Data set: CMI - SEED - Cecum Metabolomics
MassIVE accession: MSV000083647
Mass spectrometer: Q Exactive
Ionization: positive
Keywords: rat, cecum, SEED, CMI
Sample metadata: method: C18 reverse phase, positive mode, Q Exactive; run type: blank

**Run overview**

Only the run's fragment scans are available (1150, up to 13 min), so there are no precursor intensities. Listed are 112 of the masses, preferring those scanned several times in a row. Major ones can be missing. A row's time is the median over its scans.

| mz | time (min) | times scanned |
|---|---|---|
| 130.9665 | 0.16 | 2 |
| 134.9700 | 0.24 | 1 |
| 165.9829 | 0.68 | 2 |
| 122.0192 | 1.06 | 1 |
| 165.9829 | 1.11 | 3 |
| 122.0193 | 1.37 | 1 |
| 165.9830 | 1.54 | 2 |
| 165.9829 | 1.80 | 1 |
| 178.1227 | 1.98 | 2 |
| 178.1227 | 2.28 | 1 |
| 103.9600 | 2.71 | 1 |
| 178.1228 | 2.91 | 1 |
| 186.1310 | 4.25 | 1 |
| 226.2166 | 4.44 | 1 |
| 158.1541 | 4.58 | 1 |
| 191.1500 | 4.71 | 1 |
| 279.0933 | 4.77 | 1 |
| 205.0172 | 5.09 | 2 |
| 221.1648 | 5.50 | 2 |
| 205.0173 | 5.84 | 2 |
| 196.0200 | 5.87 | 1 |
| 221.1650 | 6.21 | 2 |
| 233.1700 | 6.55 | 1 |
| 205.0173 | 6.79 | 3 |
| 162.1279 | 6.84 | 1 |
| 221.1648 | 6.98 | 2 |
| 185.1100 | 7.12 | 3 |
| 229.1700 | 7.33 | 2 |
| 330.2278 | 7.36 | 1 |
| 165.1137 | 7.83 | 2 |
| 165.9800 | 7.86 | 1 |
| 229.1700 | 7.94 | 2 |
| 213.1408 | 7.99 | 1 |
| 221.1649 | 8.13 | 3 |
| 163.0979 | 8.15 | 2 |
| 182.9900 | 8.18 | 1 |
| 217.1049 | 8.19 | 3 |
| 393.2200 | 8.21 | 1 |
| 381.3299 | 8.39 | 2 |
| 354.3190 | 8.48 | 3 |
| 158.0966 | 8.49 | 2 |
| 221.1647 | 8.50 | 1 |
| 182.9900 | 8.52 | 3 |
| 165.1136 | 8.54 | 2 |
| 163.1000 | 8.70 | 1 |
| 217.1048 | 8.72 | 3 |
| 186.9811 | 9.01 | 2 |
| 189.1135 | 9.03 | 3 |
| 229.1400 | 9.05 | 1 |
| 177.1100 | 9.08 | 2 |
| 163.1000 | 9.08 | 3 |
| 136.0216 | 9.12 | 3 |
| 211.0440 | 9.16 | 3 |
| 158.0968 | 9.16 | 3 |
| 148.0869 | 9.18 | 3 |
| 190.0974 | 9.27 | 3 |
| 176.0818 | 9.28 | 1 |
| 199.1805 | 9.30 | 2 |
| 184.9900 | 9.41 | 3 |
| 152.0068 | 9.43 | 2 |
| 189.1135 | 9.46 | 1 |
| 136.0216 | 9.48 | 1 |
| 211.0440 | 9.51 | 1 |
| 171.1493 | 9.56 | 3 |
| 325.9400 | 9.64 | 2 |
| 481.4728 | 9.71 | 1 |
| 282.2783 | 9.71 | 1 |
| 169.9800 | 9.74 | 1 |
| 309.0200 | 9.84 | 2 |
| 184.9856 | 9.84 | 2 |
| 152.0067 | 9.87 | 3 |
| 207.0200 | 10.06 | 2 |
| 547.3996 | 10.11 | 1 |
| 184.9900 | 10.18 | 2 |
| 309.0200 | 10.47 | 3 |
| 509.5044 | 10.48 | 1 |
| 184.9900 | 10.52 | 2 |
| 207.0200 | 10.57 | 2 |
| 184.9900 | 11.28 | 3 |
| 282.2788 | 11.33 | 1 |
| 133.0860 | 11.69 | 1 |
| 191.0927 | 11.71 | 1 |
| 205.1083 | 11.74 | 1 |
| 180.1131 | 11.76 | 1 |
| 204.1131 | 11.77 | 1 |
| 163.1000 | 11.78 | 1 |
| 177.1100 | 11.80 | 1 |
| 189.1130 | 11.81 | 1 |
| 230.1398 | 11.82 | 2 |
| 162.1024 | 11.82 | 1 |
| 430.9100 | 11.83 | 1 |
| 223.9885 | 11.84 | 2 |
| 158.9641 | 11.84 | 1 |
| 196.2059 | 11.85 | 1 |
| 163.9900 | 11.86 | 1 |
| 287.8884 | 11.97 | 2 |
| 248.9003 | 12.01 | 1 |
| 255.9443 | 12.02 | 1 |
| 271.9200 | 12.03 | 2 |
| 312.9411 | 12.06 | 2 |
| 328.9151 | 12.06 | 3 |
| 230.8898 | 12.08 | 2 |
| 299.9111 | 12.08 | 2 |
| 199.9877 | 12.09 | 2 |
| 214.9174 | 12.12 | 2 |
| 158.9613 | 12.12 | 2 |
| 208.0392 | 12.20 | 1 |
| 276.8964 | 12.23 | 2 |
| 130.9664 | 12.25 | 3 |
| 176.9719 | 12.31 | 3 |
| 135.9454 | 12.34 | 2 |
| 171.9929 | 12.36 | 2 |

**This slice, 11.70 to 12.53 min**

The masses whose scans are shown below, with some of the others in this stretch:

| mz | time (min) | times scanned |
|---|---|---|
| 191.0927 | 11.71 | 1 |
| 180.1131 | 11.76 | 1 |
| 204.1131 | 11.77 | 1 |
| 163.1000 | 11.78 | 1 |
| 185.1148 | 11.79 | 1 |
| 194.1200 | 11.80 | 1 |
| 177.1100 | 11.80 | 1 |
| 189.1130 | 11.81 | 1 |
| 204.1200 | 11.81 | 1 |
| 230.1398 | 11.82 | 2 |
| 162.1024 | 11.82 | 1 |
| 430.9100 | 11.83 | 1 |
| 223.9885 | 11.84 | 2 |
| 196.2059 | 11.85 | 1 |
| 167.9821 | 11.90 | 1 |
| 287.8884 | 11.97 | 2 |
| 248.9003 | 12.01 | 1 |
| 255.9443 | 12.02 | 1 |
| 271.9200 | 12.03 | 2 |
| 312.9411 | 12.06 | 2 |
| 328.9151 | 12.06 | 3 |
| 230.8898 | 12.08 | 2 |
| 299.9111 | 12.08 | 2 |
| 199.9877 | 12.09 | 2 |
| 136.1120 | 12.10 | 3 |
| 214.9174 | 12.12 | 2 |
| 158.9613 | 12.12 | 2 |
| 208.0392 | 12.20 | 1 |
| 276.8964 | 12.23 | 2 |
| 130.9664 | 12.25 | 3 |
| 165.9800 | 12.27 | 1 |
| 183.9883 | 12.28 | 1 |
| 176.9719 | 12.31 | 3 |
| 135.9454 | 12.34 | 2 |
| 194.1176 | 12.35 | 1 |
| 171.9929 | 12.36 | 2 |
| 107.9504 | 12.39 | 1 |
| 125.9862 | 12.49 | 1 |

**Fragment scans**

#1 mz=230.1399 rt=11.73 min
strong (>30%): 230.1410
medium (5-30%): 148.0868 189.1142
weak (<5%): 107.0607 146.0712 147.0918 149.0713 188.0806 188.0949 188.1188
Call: Likely formula C12H15N5 ([M+H]+, ion C12H16N5+).
Chance of each structure for C12H15N5 [M+H]+: Cc1cc(Nc2cc(C)nc(C)n2)nc(C)n1 0.32 | other 0.68
Peaks: 107.0607: C6H7N2+ | 146.0712: C8H8N3+ | 147.0918: C9H11N2+ | 148.0868: C8H10N3+ | 188.1188: C11H14N3+ | 189.1142: C10H13N4+ | 230.1410: C12H16N5+ precursor

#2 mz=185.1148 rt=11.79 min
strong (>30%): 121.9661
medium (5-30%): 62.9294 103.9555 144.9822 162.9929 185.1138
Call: Likely inorganic or metal-containing ion.

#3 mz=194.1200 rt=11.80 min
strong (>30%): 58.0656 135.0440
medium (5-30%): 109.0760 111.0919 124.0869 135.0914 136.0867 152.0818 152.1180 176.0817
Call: Formula: undetermined. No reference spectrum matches.

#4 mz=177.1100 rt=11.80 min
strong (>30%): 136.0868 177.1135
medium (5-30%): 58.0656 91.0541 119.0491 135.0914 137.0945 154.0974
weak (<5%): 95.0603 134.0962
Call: Formula: undetermined. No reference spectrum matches.

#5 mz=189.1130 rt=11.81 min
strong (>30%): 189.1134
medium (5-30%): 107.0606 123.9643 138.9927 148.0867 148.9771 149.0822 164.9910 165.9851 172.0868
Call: The ion is C10H13N4+. This scan alone may not settle the call.
Peaks: 107.0606: C6H7N2+ | 148.0867: C8H10N3+ | 149.0822: C7H9N4+ | 172.0868: C10H10N3+ | 189.1134: C10H13N4+ precursor

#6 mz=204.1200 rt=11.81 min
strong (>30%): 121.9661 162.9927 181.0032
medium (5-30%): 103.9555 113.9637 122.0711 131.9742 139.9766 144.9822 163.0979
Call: Formula: undetermined. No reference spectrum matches.

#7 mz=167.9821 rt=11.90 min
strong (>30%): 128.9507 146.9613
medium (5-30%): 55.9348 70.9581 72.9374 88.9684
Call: Likely inorganic or metal-containing ion.

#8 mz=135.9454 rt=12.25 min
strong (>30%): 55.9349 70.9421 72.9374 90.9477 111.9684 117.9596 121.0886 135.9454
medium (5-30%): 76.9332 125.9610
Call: Likely inorganic or metal-containing ion.

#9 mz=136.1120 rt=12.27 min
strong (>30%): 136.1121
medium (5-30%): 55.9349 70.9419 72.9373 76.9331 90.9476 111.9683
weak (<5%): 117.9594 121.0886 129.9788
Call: Ion formula probably C9H14N+.

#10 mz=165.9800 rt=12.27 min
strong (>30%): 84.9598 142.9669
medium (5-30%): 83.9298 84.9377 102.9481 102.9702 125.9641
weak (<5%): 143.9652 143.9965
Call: Likely inorganic or metal-containing ion.

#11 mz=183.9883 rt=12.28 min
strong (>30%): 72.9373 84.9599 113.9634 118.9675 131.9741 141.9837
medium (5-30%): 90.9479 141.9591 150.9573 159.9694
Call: Likely inorganic or metal-containing ion.

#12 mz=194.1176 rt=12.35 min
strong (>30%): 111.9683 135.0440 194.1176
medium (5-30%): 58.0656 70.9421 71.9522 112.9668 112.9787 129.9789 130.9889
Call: Likely formula C11H16NO2 ([M]+, ion C11H16NO2+).

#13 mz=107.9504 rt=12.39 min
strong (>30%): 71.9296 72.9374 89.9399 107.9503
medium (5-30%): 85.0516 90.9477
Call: Likely inorganic or metal-containing ion.

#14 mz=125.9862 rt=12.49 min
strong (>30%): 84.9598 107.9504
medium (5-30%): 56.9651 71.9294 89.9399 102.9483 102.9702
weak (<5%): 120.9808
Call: Likely inorganic or metal-containing ion.

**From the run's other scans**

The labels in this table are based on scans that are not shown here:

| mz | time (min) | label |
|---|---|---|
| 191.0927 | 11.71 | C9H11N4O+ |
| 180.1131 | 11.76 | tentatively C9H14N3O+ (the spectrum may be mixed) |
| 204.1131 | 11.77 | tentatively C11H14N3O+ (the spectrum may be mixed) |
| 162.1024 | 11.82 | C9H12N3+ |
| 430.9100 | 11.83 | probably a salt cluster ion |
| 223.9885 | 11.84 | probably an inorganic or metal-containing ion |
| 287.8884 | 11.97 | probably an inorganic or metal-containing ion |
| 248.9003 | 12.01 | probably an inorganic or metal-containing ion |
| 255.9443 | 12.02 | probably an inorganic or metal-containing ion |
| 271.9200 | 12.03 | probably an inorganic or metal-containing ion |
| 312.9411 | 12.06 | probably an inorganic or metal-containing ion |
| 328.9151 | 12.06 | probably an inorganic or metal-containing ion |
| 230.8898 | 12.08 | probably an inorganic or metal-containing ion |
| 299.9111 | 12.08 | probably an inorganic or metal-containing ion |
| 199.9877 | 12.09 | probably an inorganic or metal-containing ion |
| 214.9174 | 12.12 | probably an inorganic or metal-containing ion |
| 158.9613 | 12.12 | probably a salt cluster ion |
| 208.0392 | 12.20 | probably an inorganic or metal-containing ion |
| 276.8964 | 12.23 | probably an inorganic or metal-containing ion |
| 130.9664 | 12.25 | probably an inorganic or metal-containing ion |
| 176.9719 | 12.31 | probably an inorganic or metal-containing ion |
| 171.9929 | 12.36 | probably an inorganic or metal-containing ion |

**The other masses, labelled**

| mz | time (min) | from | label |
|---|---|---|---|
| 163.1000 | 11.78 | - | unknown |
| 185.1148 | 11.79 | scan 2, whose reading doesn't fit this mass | unknown |
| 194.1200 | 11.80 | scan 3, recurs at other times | unknown (perhaps background, or a peak's tail) |
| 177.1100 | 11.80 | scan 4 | unknown |
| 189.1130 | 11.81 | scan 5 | probably C10H13N4+ |
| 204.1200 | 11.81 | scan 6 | unknown |
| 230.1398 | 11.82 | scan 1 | probably C12H15N5 [M+H]+ |
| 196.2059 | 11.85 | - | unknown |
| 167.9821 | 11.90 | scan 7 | probably an inorganic or metal-containing ion |
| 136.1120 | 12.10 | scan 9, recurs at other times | tentatively C9H14N+ (perhaps background, or a peak's tail) |
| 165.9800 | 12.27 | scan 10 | probably an inorganic or metal-containing ion |
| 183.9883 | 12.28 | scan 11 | probably an inorganic or metal-containing ion |
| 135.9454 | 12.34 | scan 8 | probably an inorganic or metal-containing ion |
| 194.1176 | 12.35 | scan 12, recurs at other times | probably C11H16NO2 [M]+ (perhaps background, or a peak's tail) |
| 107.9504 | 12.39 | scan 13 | probably an inorganic or metal-containing ion |
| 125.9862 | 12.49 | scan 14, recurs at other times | probably an inorganic or metal-containing ion (perhaps background, or a peak's tail) |